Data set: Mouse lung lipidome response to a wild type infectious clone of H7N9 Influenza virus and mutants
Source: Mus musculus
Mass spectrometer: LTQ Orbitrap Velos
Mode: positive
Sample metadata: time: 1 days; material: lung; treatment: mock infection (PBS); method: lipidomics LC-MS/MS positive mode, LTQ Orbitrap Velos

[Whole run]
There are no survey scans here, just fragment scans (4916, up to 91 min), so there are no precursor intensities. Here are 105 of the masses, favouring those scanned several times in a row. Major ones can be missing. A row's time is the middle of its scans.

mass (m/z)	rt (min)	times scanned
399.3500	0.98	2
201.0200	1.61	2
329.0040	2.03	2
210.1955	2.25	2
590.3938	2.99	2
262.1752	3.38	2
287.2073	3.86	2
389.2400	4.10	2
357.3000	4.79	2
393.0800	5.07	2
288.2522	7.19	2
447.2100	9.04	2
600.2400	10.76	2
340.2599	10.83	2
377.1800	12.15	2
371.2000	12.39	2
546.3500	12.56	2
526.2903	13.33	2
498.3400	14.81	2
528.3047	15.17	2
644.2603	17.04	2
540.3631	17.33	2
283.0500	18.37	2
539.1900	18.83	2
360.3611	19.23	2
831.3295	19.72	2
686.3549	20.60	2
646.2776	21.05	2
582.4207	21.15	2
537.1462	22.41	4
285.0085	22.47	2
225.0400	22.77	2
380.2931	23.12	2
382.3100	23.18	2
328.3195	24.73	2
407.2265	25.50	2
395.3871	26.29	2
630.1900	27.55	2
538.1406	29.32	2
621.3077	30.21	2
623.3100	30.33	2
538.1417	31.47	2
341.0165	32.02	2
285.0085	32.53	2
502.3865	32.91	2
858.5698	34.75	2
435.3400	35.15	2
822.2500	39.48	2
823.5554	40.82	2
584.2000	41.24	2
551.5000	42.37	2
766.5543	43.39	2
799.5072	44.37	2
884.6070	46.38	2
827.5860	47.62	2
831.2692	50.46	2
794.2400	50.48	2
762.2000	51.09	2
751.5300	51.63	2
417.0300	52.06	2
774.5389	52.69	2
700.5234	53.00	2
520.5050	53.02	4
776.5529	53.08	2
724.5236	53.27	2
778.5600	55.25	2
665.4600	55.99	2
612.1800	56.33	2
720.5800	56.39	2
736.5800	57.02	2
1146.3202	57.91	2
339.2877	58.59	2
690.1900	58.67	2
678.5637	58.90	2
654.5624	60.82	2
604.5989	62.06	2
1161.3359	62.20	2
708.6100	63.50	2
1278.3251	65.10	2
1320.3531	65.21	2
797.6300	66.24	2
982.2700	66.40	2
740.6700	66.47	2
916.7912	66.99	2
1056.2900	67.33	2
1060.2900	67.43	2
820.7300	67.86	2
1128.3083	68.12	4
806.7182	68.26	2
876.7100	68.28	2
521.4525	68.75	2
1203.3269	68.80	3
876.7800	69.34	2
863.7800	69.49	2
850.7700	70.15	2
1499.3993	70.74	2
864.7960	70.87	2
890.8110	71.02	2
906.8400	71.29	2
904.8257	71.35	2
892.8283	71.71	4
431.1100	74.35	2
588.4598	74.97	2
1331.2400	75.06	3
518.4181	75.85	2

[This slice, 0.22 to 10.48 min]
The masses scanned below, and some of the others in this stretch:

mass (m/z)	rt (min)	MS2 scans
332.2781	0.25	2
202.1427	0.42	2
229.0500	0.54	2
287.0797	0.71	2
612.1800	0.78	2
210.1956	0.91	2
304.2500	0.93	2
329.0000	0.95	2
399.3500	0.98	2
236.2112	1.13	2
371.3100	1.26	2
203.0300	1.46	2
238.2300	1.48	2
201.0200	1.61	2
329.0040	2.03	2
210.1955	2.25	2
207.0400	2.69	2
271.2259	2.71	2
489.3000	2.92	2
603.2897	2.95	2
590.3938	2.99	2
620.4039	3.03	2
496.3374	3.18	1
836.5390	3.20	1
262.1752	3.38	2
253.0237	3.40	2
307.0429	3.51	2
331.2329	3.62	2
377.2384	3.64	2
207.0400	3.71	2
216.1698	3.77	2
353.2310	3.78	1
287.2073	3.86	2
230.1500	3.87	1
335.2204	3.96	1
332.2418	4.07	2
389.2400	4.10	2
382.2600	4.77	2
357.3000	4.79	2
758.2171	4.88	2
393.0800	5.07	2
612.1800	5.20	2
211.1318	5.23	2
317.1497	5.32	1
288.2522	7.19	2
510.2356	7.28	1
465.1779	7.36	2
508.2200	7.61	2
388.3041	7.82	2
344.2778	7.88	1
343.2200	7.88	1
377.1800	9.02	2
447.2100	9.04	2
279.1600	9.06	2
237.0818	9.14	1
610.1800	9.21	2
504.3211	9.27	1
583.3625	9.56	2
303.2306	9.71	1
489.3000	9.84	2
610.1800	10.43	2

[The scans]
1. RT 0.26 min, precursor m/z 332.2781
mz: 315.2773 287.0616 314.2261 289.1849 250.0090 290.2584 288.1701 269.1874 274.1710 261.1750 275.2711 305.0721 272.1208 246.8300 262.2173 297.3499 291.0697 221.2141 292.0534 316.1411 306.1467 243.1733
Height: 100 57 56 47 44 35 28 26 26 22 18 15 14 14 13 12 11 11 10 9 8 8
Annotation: Best ion formula, uncertain: C18H38NO4+. Much of the strong signal is not assigned to this ion.

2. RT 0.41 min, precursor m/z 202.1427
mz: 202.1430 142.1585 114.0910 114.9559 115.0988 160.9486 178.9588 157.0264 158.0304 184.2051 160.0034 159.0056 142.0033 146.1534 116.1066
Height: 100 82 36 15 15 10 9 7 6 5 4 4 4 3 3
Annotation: Ion formula C10H20NO3+; adduct and structure open.
Assigned peaks: 114.0910 = C6H12NO+; 116.1066 = C6H14NO+; 146.1534 = C8H20NO+; 202.1430 = precursor

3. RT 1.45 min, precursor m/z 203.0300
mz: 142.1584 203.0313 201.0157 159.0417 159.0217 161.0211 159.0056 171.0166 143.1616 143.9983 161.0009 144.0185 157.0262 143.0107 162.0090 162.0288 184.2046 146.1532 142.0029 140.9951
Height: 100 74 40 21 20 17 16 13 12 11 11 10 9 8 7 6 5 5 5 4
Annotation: Precursor loses C2H2O to 161.0211, CO2 to 159.0417. No confident formula. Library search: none.

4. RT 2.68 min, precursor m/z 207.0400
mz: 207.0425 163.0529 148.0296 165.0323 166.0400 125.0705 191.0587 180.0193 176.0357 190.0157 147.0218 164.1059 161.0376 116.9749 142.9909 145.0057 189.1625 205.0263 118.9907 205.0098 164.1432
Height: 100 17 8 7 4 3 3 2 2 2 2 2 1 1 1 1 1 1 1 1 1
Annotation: Likely metal adduct ion.

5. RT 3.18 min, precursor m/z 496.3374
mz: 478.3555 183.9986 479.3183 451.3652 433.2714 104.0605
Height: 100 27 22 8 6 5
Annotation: Ion formula C24H51NO7P+; adduct and structure open. This scan alone may not settle the call. Much of the strong signal is not assigned to this ion.

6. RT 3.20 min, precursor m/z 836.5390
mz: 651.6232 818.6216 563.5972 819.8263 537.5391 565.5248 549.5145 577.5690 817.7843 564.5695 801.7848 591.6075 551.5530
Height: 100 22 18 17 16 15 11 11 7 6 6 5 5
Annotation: Best ion formula, uncertain: C46H79NO10P+. Much of the strong signal is not assigned to this ion.

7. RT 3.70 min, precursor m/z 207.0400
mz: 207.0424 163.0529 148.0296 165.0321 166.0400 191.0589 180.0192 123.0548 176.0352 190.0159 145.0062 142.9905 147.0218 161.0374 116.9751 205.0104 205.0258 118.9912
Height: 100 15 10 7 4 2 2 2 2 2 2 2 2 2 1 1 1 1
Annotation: Likely metal adduct ion.

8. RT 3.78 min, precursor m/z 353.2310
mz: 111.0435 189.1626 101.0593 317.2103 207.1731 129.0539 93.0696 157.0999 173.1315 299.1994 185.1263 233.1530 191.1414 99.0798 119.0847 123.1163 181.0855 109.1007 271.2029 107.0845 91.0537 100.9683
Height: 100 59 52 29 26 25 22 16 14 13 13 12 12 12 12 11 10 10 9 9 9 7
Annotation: Best ion formula, uncertain: C20H33O5+.
Assigned peaks: 91.0537 = C7H7+; 93.0696 = C7H9+; 99.0798 = C6H11O+; 101.0593 = C5H9O2+; 107.0845 = C8H11+; 109.1007 = C8H13+; 111.0435 = C6H7O2+; 119.0847 = C9H11+; 123.1163 = C9H15+; 129.0539 = C6H9O3+; 157.0999 = C12H13+; 173.1315 = C13H17+; 181.0855 = C10H13O3+; 189.1626 = C14H21+; 191.1414 = C13H19O+; 207.1731 = C14H23O+; 233.1530 = C15H21O2+; 299.1994 = C20H27O2+; 317.2103 = C20H29O3+

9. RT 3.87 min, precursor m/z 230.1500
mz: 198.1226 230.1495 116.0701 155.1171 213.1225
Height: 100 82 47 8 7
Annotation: Ion formula C10H20N3O3+; adduct and structure open.
Assigned peaks: 116.0701 = C5H10NO2+; 155.1171 = C8H15N2O+; 198.1226 = C9H16N3O2+; 213.1225 = C10H17N2O3+; 230.1495 = precursor

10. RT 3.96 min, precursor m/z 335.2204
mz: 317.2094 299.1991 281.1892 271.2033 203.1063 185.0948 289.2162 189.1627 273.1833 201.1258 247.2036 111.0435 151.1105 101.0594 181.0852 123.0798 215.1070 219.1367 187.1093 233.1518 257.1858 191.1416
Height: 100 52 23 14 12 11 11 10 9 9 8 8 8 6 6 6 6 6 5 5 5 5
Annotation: Level 3: C20H30O4 | [M+H]+ | bicyclo-PGE2 or isomer | CCCCC1C(=O)CCC2C(CC=CCCCC(=O)O)C(=O)CC12. Class: Fatty Acyls.
Assigned peaks: 191.1416 = C13H19O+; 201.1258 = C14H17O+; 203.1063 = C13H15O2+; 219.1367 = C14H19O2+; 233.1518 = C15H21O2+; 271.2033 = C19H27O+; 281.1892 = C20H25O+; 289.2162 = C19H29O2+; 299.1991 = C20H27O2+; 317.2094 = C20H29O3+

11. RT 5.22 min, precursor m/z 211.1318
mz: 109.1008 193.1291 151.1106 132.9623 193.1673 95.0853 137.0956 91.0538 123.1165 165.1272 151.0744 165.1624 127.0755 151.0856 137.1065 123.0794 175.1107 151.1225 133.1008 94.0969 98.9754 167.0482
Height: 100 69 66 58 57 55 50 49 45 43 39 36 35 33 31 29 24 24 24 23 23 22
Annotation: Ion formula C12H19O3+; adduct and structure open.
Assigned peaks: 91.0538 = C7H7+; 95.0853 = C7H11+; 109.1008 = C8H13+; 123.0794 = C8H11O+; 123.1165 = C9H15+; 127.0755 = C7H11O2+; 133.1008 = C10H13+; 137.0956 = C9H13O+; 151.0744 = C9H11O2+; 151.1106 = C10H15O+; 165.1272 = C11H17O+; 175.1107 = C12H15O+

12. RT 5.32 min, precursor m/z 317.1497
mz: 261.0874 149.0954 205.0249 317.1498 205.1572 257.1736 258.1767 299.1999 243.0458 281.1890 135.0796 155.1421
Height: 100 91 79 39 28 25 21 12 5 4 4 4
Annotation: Precursor loses C4H8 to 261.0874. Candidate ion formulas, none certain: C15H26O5P+, score 0.26. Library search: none.

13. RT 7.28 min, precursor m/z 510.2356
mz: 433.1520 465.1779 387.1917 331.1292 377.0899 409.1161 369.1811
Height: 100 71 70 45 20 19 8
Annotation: Precursor loses C2H7N to 465.1779. Candidate ion formulas, none certain: C31H32N3O4+, score 0.40. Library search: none.

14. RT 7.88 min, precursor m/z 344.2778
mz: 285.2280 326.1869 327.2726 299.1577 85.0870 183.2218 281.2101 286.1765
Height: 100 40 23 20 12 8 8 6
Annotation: Best ion formula, uncertain: C19H38NO4+.
Assigned peaks: 281.2101 = C17H29O3+

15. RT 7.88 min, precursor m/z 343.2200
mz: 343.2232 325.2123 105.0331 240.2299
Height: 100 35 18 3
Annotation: Candidate ion formulas, none certain: C17H31N2O5+, score 0.87. The first would be C17H30N2O5 as [M+H]+. Under C17H31N2O5+: assigned ions: 325.2123 C17H29N2O4+, 105.0331 C7H5O+. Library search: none.

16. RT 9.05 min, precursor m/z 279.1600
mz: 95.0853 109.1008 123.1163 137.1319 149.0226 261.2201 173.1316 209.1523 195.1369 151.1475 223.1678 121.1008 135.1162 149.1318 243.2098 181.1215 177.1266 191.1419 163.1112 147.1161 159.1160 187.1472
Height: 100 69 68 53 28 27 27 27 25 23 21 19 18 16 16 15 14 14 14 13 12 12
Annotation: Small ions: 173.1316 C13H17+, 163.1112 C11H15O+, 159.1160 C12H15+, 151.1475 C11H19+, 149.1318 C11H17+, 147.1161 C11H15+, 137.1319 C10H17+, 135.1162 C10H15+, 123.1163 C9H15+, 121.1008 C9H13+, 109.1008 C8H13+, 95.0853 C7H11+. Candidate ion formulas, none certain: C13H27O4S+, score 0.19. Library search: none.

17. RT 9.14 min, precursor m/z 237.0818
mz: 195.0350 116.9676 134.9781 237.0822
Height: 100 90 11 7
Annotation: Likely inorganic or metal-containing ion.

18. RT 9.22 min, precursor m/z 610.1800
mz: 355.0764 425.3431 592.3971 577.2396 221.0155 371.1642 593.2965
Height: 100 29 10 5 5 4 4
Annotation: Likely siloxane background ion. This scan alone may not settle the call.

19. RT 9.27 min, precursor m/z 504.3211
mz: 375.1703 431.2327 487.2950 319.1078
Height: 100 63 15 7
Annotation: Best ion formula, uncertain: C29H47NO4P+.
Chance of each structure for C29H43O4P [M+NH4]+: CC(C)(C)c1cc2c(c(C(C)(C)C)c1)OP(=O)(O)Oc1c(cc(C(C)(C)C)cc1C(C)(C)C)C2, p=0.39; something else, p=0.61
Assigned peaks: 319.1078 = C17H20O4P+; 375.1703 = C21H28O4P+; 431.2327 = C25H36O4P+; 487.2950 = C29H44O4P+

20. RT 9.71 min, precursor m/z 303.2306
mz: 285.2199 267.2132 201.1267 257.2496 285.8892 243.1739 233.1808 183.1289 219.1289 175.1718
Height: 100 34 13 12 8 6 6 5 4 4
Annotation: Ion formula C20H31O2+; adduct and structure open.
Chance of each structure for C20H30O2 [M+H]+: Mibolerone, CC1CC2=CC(=O)CCC2C2CCC3(C)C(CCC3(C)O)C12, p=0.28; Dimethandrolone, CC1CC2(C)C(O)CCC2C2C(C)CC3=CC(=O)CCC3C12, p=0.04; something else, p=0.68
Assigned peaks: 201.1267 = C14H17O+; 243.1739 = C17H23O+; 285.2199 = C20H29O+

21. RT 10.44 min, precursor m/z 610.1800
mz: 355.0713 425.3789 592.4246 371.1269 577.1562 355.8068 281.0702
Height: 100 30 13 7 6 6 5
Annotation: Likely siloxane background ion. This scan alone may not settle the call.

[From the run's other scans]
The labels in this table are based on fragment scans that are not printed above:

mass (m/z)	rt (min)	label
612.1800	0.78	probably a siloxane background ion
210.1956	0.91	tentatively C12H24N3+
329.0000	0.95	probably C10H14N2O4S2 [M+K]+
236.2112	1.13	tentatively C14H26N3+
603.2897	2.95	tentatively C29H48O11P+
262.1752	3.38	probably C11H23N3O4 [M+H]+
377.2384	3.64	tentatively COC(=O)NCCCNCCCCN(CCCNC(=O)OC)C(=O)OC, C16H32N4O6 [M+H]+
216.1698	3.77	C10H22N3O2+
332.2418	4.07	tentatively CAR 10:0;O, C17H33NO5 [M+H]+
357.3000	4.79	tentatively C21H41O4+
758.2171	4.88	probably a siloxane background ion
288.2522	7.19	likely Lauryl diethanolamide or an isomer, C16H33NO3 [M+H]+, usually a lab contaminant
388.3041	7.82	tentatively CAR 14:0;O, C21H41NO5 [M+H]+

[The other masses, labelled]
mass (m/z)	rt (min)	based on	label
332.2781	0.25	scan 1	tentatively C18H38NO4+ (the spectrum may be mixed)
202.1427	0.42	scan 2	C10H20NO3+
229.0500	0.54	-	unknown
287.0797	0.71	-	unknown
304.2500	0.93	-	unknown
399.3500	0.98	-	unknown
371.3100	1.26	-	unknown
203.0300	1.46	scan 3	unknown
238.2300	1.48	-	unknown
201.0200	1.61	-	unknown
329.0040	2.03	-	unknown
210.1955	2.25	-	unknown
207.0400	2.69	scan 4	probably a metal adduct ion
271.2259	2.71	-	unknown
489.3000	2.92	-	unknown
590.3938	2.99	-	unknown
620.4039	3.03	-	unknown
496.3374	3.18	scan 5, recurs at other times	probably C24H51NO7P+ (the spectrum may be mixed) (perhaps background, or a peak's tail)
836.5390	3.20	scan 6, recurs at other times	tentatively C46H79NO10P+ (the spectrum may be mixed) (perhaps background, or a peak's tail)
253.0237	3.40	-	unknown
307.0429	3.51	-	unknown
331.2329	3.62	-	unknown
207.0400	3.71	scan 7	probably a metal adduct ion
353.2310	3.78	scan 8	tentatively C20H33O5+
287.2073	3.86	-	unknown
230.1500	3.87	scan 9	C10H20N3O3+
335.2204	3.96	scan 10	tentatively bicyclo-PGE2 or an isomer, C20H30O4 [M+H]+
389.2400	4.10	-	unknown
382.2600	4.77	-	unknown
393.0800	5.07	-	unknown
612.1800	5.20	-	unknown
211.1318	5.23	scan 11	C12H19O3+
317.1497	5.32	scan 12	unknown
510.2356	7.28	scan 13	unknown
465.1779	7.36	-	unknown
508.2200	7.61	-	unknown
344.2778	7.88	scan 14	tentatively C19H38NO4+
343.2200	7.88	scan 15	unknown
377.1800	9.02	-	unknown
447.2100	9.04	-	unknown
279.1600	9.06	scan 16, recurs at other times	unknown (perhaps background, or a peak's tail)
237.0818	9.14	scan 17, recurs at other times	probably an inorganic or metal-containing ion (perhaps background, or a peak's tail)
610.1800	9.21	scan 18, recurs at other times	probably a siloxane background ion (perhaps background, or a peak's tail)
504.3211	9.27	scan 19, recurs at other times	tentatively C29H47NO4P+ (perhaps background, or a peak's tail)
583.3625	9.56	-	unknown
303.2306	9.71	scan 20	C20H31O2+
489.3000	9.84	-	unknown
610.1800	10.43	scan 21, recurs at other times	probably a siloxane background ion (perhaps background, or a peak's tail)